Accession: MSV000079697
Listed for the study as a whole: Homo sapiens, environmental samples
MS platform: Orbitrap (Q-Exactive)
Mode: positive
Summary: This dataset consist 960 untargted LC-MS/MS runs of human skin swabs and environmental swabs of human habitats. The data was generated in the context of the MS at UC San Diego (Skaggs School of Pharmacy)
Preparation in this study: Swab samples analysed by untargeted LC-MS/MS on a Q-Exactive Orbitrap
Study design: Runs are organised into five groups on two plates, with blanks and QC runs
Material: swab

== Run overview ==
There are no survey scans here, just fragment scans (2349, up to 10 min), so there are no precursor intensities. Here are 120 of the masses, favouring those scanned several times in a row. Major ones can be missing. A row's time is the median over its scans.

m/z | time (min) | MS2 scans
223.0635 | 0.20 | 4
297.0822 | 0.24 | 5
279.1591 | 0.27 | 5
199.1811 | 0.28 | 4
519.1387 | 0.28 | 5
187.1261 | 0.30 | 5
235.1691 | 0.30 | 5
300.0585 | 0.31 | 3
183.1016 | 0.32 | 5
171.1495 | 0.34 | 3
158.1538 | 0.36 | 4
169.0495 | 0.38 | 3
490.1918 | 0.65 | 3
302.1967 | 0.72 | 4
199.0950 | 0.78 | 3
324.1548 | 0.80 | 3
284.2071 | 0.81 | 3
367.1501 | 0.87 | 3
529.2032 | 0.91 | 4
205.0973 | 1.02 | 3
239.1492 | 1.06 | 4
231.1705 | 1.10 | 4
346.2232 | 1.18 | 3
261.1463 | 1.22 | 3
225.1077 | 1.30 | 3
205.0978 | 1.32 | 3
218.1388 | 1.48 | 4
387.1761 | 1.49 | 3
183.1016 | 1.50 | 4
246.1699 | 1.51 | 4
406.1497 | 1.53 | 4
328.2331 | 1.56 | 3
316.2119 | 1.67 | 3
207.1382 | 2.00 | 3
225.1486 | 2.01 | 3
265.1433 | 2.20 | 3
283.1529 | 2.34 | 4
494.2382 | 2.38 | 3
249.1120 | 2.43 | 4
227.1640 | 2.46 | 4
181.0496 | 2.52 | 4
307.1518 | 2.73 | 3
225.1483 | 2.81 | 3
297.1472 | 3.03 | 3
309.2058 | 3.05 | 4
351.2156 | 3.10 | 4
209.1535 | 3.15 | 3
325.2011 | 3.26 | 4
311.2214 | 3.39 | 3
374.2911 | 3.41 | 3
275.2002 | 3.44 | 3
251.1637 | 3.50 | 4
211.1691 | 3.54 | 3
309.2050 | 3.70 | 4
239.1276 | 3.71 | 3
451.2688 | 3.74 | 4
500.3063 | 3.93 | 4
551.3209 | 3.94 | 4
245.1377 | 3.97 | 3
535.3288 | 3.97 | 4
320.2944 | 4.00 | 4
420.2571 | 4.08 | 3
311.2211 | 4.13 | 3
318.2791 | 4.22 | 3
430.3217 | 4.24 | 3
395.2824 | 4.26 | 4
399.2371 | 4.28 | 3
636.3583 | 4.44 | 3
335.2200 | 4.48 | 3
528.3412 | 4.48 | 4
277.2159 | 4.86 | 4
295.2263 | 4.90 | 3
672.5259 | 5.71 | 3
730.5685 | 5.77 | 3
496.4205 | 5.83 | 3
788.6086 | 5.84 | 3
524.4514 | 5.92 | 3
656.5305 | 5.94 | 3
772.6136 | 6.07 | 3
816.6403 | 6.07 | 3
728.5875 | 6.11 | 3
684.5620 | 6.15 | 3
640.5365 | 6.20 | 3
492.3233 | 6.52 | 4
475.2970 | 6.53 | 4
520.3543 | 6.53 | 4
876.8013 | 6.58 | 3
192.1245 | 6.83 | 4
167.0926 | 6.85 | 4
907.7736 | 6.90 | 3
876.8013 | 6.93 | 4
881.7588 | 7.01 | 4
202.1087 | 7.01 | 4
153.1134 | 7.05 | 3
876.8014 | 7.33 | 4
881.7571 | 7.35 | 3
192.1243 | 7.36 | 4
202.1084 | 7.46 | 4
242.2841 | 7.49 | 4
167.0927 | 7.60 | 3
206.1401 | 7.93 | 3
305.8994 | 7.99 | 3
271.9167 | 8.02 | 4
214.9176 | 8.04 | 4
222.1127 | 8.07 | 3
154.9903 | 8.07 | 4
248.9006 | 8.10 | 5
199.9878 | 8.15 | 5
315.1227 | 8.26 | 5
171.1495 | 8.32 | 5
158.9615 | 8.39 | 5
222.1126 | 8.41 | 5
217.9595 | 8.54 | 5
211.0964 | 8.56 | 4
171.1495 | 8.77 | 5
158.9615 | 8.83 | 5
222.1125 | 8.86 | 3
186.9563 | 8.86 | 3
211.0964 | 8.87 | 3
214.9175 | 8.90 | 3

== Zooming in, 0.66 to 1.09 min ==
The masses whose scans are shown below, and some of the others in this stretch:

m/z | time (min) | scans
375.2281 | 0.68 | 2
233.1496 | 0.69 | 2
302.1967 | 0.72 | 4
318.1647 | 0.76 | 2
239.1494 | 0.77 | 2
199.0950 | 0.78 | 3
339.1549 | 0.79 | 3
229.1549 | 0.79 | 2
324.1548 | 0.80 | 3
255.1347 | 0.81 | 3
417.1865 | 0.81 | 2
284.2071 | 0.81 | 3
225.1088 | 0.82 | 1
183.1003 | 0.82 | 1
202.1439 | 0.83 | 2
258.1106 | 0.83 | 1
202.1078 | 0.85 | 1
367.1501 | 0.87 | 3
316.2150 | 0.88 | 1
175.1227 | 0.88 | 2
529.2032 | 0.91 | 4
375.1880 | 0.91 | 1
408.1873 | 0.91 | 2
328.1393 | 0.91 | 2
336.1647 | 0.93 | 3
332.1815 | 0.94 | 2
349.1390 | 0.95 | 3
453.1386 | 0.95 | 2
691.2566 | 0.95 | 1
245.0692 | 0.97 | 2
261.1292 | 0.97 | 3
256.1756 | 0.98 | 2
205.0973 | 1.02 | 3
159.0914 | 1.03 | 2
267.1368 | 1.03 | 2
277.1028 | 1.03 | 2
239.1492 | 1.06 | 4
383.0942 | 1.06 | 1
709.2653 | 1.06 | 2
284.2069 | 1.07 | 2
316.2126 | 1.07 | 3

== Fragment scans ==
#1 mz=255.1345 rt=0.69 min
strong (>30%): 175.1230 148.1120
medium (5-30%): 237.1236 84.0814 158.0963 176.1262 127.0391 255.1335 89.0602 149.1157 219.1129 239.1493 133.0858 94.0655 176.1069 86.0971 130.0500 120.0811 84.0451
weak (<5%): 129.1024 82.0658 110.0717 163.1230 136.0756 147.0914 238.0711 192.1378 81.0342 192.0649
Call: Tentatively pyrraline, NC(CCCCn1c(C=O)ccc1CO)C(=O)O (C12H18N2O4, [M+H]+). (p = 0.67). Class: Carboxylic acids and derivatives.
Possible structures for C12H18N2O4 [M+H]+ (probability): pyrraline, NC(CCCCn1c(C=O)ccc1CO)C(=O)O, p=0.67; NC(CCCCc1cc(CO)[nH]c1C=O)C(=O)O, p=0.04; something else, p=0.29
Peaks: m/z 255.1335 C12H19N2O4+ precursor; m/z 237.1236 C12H17N2O3+ loss of H2O; m/z 219.1129 C12H15N2O2+ loss of 2 H2O; m/z 176.1069 C11H14NO+ loss of CH5NO3; m/z 175.1230 C11H15N2+ loss of CH4O4; m/z 158.0963 C11H12N+; m/z 148.1120 C10H14N+; m/z 133.0858 C6H13O3+; m/z 130.0500 C5H8NO3+; m/z 129.1024 C6H13N2O+; m/z 127.0391 C6H7O3+; m/z 120.0811 C8H10N+; m/z 94.0655 C6H8N+; m/z 89.0602 C4H9O2+; m/z 86.0971 C5H12N+; m/z 84.0814 C5H10N+; m/z 84.0451 C4H6NO+; m/z 82.0658 C5H8N+

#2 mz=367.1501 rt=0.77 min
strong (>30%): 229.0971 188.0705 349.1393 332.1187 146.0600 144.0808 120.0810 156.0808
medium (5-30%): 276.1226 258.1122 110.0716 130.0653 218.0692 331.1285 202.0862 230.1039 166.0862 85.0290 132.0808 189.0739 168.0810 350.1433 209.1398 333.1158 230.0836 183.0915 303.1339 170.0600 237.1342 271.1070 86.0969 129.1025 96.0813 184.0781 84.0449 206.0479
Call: [M+H]+ of C17H22N2O7; probably 1-beta-D-Glucopyranosyl-L-tryptophan, NC(Cc1cn(C2OC(CO)C(O)C(O)C2O)c2ccccc12)C(=O)O or a near isomer. (p = 0.83).
Peaks: m/z 349.1393 C17H21N2O6+ loss of H2O; m/z 331.1285 C17H19N2O5+ loss of 2 H2O; m/z 303.1339 C16H19N2O4+ loss of CH2O2 + H2O; m/z 276.1226 C15H18NO4+ loss of C2H5NO3; m/z 271.1070 C15H15N2O3+; m/z 258.1122 C15H16NO3+; m/z 230.0836 C16H10N2+•; m/z 229.0971 C13H13N2O2+; m/z 218.0692 C11H10N2O3+•; m/z 202.0862 C12H12NO2+; m/z 188.0705 C11H10NO2+; m/z 183.0915 C12H11N2+; m/z 170.0600 C11H8NO+; m/z 168.0810 C12H10N+; m/z 166.0862 C9H12NO2+; m/z 156.0808 C11H10N+; m/z 146.0600 C9H8NO+; m/z 144.0808 C10H10N+; m/z 132.0808 C9H10N+; m/z 130.0653 C9H8N+; m/z 129.1025 C6H13N2O+; m/z 120.0810 C8H10N+; m/z 96.0813 C6H10N+; m/z 86.0969 C5H12N+; m/z 85.0290 C4H5O2+; m/z 84.0449 C4H6NO+

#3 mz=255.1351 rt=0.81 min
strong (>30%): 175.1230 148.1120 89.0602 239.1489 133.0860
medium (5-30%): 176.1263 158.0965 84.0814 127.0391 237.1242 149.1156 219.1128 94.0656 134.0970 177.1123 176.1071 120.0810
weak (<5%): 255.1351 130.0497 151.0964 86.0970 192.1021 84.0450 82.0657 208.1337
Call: Tentatively pyrraline, NC(CCCCn1c(C=O)ccc1CO)C(=O)O (C12H18N2O4, [M+H]+). (p = 0.53). Class: Carboxylic acids and derivatives.
Possible structures for C12H18N2O4 [M+H]+ (probability): pyrraline, NC(CCCCn1c(C=O)ccc1CO)C(=O)O, p=0.53; something else, p=0.47
Peaks: m/z 255.1351 C12H19N2O4+ precursor; m/z 237.1242 C12H17N2O3+ loss of H2O; m/z 219.1128 C12H15N2O2+ loss of 2 H2O; m/z 177.1123 C8H17O4+ loss of C4H2N2; m/z 176.1071 C11H14NO+ loss of CH5NO3; m/z 175.1230 C11H15N2+ loss of CH4O4; m/z 158.0965 C11H12N+; m/z 151.0964 C6H15O4+; m/z 148.1120 C10H14N+; m/z 134.0970 C9H12N+; m/z 133.0860 C6H13O3+; m/z 130.0497 C5H8NO3+; m/z 127.0391 C6H7O3+; m/z 120.0810 C8H10N+; m/z 94.0656 C6H8N+; m/z 89.0602 C4H9O2+; m/z 84.0814 C5H10N+

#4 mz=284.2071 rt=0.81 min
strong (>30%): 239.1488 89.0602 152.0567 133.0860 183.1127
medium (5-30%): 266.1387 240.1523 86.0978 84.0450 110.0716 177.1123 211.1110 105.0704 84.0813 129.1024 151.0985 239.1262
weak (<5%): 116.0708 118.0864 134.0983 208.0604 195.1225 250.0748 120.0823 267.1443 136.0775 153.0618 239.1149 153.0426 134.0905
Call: Best ion formula, uncertain: C12H30NO6+. (p = 0.58).
Possible structures for C12H26O6 [M+NH4]+ (probability): 3,6,9,12,15-Pentaoxaheptadecan-1-ol, CCOCCOCCOCCOCCOCCO, p=0.26; something else, p=0.74
Peaks: m/z 239.1488 C10H23O6+ loss of C2H7N; m/z 195.1225 C8H19O5+ loss of C4H11NO; m/z 133.0860 C6H13O3+; m/z 105.0704 C8H9+; m/z 89.0602 C4H9O2+

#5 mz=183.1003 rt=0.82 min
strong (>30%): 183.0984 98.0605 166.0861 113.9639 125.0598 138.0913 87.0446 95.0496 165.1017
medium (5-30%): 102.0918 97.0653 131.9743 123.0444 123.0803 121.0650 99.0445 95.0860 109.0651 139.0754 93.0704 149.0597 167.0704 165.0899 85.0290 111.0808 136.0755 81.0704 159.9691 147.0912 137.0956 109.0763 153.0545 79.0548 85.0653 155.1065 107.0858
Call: Mass differences fit H2O to 165.0899, CH2O2 to 137.0956, C2H4O2 to 123.0803. By mass alone: 125.0598 C7H9O2+, 123.0444 C7H7O2+, 121.0650 C8H9O+, 111.0808 C7H11O+, 109.0763 C6H9N2+, 109.0651 C7H9O+, 107.0858 C8H11+, 102.0918 C5H12NO+, 99.0445 C5H7O2+, 97.0653 C6H9O+, 95.0860 C7H11+, 95.0496 C6H7O+, 93.0704 C7H9+, 87.0446 C4H7O2+, 85.0653 C5H9O+, 85.0290 C4H5O2+, 81.0704 C6H9+, 79.0548 C6H7+.

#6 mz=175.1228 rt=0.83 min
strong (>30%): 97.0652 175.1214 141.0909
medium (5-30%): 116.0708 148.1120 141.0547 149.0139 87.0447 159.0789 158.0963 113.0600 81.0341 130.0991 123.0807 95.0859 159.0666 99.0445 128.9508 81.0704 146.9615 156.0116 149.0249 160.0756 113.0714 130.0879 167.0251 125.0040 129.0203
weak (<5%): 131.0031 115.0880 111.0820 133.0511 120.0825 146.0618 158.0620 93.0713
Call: Mass differences fit NH3 to 158.0963, HCN to 148.1120. By mass alone: 158.0963 C11H12N+, 148.1120 C10H14N+, 95.0859 C7H11+, 81.0704 C6H9+.

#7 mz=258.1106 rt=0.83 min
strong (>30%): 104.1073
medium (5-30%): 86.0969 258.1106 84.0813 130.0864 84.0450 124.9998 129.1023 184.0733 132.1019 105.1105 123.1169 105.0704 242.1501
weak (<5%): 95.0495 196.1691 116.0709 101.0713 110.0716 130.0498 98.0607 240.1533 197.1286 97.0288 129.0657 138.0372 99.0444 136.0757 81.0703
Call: Composition C8H21NO6P+; not identified further. (p = 1.00).
Peaks: m/z 258.1106 C8H21NO6P+ precursor; m/z 184.0733 C5H15NO4P+ loss of C3H6O2; m/z 132.1019 C6H14NO2+; m/z 130.0864 C6H12NO2+; m/z 124.9998 C2H6O4P+; m/z 116.0709 C5H10NO2+; m/z 105.0704 C8H9+; m/z 104.1073 C5H14NO+; m/z 95.0495 C6H7O+; m/z 86.0969 C5H12N+; m/z 84.0813 C5H10N+; m/z 84.0450 C4H6NO+

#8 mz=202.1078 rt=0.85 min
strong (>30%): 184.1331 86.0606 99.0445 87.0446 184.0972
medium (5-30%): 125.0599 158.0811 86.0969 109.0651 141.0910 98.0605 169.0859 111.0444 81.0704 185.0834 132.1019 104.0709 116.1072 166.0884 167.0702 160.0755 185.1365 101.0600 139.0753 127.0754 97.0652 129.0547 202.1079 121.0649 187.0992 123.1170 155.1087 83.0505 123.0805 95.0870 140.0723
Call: Composition C9H16NO4+; not identified further. (p = 1.00).
Peaks: m/z 202.1079 C9H16NO4+ precursor; m/z 184.0972 C9H14NO3+ loss of H2O; m/z 167.0702 C9H11O3+ loss of H2O + NH3; m/z 158.0811 C7H12NO3+ loss of C2H4O; m/z 141.0910 C8H13O2+ loss of CH3NO2; m/z 139.0753 C8H11O2+ loss of CH5NO2; m/z 132.1019 C6H14NO2+ loss of C3H2O2; m/z 129.0547 C6H9O3+ loss of C3H7NO; m/z 127.0754 C7H11O2+ loss of C2H5NO2; m/z 125.0599 C7H9O2+ loss of C2H7NO2; m/z 123.0805 C8H11O+ loss of CH5NO3; m/z 121.0649 C8H9O+; m/z 116.1072 C6H14NO+ loss of C3H2O3; m/z 111.0444 C6H7O2+ loss of C3H9NO2; m/z 109.0651 C7H9O+ loss of C2H7NO3; m/z 104.0709 C4H10NO2+ loss of C5H6O2; m/z 101.0600 C5H9O2+; m/z 99.0445 C5H7O2+; m/z 98.0605 C5H8NO+; m/z 97.0652 C6H9O+; m/z 87.0446 C4H7O2+; m/z 86.0969 C5H12N+; m/z 86.0606 C4H8NO+; m/z 81.0704 C6H9+

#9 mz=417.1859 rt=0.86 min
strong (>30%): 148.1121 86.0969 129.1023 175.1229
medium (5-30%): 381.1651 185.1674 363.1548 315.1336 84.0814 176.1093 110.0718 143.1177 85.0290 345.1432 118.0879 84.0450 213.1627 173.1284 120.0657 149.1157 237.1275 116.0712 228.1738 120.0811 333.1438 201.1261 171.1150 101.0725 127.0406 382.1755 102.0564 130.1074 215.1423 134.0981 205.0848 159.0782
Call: Tentative formulas, best first: C18H29N2O9+, score 0.26. Mass differences fit 2 H2O to 381.1651, 3 H2O to 363.1548. By mass alone: 148.1121 C10H14N+, 129.1023 C6H13N2O+, 120.0811 C8H10N+, 120.0657 C4H10NO3+, 116.0712 C5H10NO2+, 86.0969 C5H12N+, 85.0290 C4H5O2+, 84.0814 C5H10N+, 84.0450 C4H6NO+. Possible markers: 86.0969 (leucine or isoleucine immonium), 84.0814 (lysine or pipecolate immonium).

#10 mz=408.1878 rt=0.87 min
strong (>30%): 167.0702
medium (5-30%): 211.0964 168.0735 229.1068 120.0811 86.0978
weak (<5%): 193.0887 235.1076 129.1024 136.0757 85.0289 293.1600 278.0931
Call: Tentatively COc1cc(CC(O)CO)cc(OC)c1OC1OC(CO)C(O)C(O)C1O or a related isomer (C17H26O10, [M+NH4]+). (p = 0.50).
Peaks: m/z 229.1068 C11H17O5+; m/z 211.0964 C11H15O4+; m/z 167.0702 C9H11O3+

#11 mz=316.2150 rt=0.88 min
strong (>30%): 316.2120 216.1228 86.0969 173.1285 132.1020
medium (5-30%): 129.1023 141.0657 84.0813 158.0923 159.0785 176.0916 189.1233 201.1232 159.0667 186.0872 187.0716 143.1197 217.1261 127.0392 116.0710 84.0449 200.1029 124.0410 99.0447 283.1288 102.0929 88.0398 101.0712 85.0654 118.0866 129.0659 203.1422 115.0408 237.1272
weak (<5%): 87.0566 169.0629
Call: By mass alone: 159.0667 C8H7N4+, 129.1023 C6H13N2O+, 116.0710 C5H10NO2+, 101.0712 C4H9N2O+, 99.0447 C5H7O2+, 88.0398 C3H6NO2+, 86.0969 C5H12N+, 85.0654 C5H9O+, 84.0813 C5H10N+, 84.0449 C4H6NO+. Possible markers: 86.0969 (leucine or isoleucine immonium), 84.0813 (lysine or pipecolate immonium).

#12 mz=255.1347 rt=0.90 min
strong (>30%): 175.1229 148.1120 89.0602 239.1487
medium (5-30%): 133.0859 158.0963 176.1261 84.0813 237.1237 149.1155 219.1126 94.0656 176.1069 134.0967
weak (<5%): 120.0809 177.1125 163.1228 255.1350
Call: Tentatively pyrraline, NC(CCCCn1c(C=O)ccc1CO)C(=O)O (C12H18N2O4, [M+H]+). (p = 0.54). Class: Carboxylic acids and derivatives.
Possible structures for C12H18N2O4 [M+H]+ (probability): pyrraline, NC(CCCCn1c(C=O)ccc1CO)C(=O)O, p=0.54; something else, p=0.46
Peaks: m/z 255.1350 C12H19N2O4+ precursor; m/z 237.1237 C12H17N2O3+ loss of H2O; m/z 219.1126 C12H15N2O2+ loss of 2 H2O; m/z 177.1125 C8H17O4+ loss of C4H2N2; m/z 176.1069 C11H14NO+ loss of CH5NO3; m/z 175.1229 C11H15N2+ loss of CH4O4; m/z 158.0963 C11H12N+; m/z 148.1120 C10H14N+; m/z 134.0967 C9H12N+; m/z 133.0859 C6H13O3+; m/z 120.0809 C8H10N+; m/z 94.0656 C6H8N+; m/z 89.0602 C4H9O2+; m/z 84.0813 C5H10N+

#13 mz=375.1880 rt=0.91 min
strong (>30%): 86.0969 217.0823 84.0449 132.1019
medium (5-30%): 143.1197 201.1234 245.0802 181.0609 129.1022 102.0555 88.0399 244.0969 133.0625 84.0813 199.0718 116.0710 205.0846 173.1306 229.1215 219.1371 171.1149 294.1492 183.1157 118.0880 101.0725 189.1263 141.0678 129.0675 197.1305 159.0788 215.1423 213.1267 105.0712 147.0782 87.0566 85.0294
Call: Ion C15H27N4O7+, likely [M+H]+ of C15H26N4O7; structure open. A better scan would help confirm this. (p = 0.83).
Peaks: m/z 244.0969 C14H14NO3+; m/z 229.1215 C13H15N3O+•; m/z 217.0823 C8H13N2O5+; m/z 205.0846 C10H11N3O2+•; m/z 201.1234 C9H17N2O3+; m/z 199.0718 C8H11N2O4+; m/z 181.0609 C8H9N2O3+; m/z 132.1019 C6H14NO2+; m/z 129.1022 C6H13N2O+; m/z 116.0710 C5H10NO2+; m/z 102.0555 C4H8NO2+; m/z 88.0399 C3H6NO2+; m/z 86.0969 C5H12N+; m/z 85.0294 C4H5O2+; m/z 84.0813 C5H10N+; m/z 84.0449 C4H6NO+

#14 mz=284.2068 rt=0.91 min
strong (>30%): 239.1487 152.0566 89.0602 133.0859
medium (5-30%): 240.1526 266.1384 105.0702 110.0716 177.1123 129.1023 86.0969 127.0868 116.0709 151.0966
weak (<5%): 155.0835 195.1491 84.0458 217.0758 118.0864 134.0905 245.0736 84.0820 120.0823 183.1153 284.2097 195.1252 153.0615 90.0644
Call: Best ion formula, uncertain: C12H30NO6+. (p = 0.58).
Possible structures for C12H26O6 [M+NH4]+ (probability): 3,6,9,12,15-Pentaoxaheptadecan-1-ol, CCOCCOCCOCCOCCOCCO, p=0.26; something else, p=0.74
Peaks: m/z 284.2097 C12H30NO6+ precursor; m/z 239.1487 C10H23O6+ loss of C2H7N; m/z 151.0966 C6H15O4+; m/z 133.0859 C6H13O3+; m/z 105.0702 C8H9+; m/z 89.0602 C4H9O2+

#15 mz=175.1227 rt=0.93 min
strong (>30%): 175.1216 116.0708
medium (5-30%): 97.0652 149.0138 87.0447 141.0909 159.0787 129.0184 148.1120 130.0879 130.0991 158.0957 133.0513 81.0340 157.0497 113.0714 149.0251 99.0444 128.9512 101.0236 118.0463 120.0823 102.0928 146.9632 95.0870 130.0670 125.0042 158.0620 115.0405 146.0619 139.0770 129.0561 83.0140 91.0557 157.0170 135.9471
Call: Mass differences fit NH3 to 158.0957, HCN to 148.1120. By mass alone: 158.0957 C11H12N+, 148.1120 C10H14N+.

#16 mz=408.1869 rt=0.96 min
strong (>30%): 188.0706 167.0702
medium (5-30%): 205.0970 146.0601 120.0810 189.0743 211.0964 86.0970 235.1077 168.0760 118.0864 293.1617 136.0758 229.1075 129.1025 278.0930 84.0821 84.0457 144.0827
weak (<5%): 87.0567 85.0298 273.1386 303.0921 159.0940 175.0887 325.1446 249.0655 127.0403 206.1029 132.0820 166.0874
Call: Composition C17H30NO10+; not identified further. A better scan would help confirm this. (p = 0.97).
Peaks: m/z 229.1075 C11H17O5+; m/z 211.0964 C11H15O4+; m/z 188.0706 C11H10NO2+; m/z 167.0702 C9H11O3+

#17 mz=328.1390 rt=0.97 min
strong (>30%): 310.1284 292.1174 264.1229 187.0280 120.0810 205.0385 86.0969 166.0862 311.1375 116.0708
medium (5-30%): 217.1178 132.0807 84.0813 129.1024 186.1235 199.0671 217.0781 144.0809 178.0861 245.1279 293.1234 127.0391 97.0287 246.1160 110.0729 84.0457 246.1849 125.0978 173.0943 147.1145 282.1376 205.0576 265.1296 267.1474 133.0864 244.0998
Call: Ion C15H22NO7+, likely [M+H]+ of C15H21NO7; structure open. (p = 0.76).
Peaks: m/z 311.1375 C15H21NO6+•; m/z 310.1284 C15H20NO6+ loss of H2O; m/z 292.1174 C15H18NO5+ loss of 2 H2O; m/z 264.1229 C14H18NO4+ loss of CH2O2 + H2O; m/z 178.0861 C10H12NO2+; m/z 166.0862 C9H12NO2+; m/z 144.0809 C10H10N+; m/z 132.0807 C9H10N+; m/z 127.0391 C6H7O3+; m/z 120.0810 C8H10N+; m/z 116.0708 C5H10NO2+; m/z 97.0287 C5H5O2+; m/z 86.0969 C5H12N+; m/z 84.0813 C5H10N+

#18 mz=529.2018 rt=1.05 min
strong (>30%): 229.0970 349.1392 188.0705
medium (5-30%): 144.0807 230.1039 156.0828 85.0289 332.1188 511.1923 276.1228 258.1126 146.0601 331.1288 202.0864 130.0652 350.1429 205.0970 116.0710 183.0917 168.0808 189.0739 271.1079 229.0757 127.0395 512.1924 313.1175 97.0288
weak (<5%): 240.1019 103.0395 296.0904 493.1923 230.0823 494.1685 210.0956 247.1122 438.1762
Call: Ion C23H33N2O12+, likely [M+H]+ of C23H32N2O12; structure open. (p = 0.98).
Peaks: m/z 511.1923 C23H31N2O11+ loss of H2O; m/z 494.1685 C23H28NO11+ loss of H2O + NH3; m/z 349.1392 C17H21N2O6+; m/z 332.1188 C10H22NO11+; m/z 331.1288 C17H19N2O5+; m/z 276.1228 C15H18NO4+; m/z 271.1079 C15H15N2O3+; m/z 258.1126 C15H16NO3+; m/z 240.1019 C15H14NO2+; m/z 230.0823 C13H12NO3+; m/z 229.0970 C13H13N2O2+; m/z 229.0757 C16H9N2+; m/z 205.0970 C11H13N2O2+; m/z 202.0864 C12H12NO2+; m/z 188.0705 C11H10NO2+; m/z 183.0917 C12H11N2+; m/z 168.0808 C12H10N+; m/z 146.0601 C9H8NO+; m/z 144.0807 C10H10N+; m/z 130.0652 C9H8N+; m/z 127.0395 C6H7O3+; m/z 116.0710 C5H10NO2+; m/z 103.0395 C4H7O3+; m/z 97.0288 C5H5O2+; m/z 85.0289 C4H5O2+

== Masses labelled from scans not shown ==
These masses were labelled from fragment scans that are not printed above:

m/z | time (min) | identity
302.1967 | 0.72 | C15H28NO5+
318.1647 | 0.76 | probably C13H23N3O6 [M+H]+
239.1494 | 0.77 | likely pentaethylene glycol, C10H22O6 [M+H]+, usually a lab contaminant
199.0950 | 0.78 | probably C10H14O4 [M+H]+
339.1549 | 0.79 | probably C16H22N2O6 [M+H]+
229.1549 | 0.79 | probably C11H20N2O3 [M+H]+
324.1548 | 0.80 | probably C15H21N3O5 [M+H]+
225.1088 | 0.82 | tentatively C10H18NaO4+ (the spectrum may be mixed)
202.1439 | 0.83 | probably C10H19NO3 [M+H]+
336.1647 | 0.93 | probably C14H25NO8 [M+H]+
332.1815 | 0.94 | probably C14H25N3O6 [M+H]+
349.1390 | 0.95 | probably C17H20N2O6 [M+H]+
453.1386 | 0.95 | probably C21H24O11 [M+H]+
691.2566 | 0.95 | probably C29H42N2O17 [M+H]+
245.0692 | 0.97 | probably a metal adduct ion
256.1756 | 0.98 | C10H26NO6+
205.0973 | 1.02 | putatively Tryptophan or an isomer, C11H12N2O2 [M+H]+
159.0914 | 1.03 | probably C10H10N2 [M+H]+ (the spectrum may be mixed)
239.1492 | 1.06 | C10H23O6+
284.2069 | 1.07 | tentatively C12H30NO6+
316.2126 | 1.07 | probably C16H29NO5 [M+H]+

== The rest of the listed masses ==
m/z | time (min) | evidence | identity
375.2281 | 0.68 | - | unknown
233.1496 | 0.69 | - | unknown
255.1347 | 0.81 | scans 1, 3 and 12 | tentatively pyrraline, C12H18N2O4 [M+H]+
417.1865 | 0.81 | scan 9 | unknown
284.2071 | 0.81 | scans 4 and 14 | tentatively C12H30NO6+
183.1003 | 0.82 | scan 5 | unknown
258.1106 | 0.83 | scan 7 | C8H21NO6P+
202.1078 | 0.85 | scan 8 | C9H16NO4+
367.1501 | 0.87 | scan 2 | likely 1-beta-D-Glucopyranosyl-L-tryptophan or an isomer, C17H22N2O7 [M+H]+
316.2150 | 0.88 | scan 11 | unknown
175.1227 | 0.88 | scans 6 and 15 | unknown
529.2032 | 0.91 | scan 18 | probably C23H32N2O12 [M+H]+
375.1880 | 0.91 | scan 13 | probably C15H26N4O7 [M+H]+
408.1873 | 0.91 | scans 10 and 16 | tentatively COc1cc(CC(O)CO)cc(OC)c1OC1OC(CO)C(O)C(O)C1O or an isomer, C17H26O10 [M+NH4]+
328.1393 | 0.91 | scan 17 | probably C15H21NO7 [M+H]+
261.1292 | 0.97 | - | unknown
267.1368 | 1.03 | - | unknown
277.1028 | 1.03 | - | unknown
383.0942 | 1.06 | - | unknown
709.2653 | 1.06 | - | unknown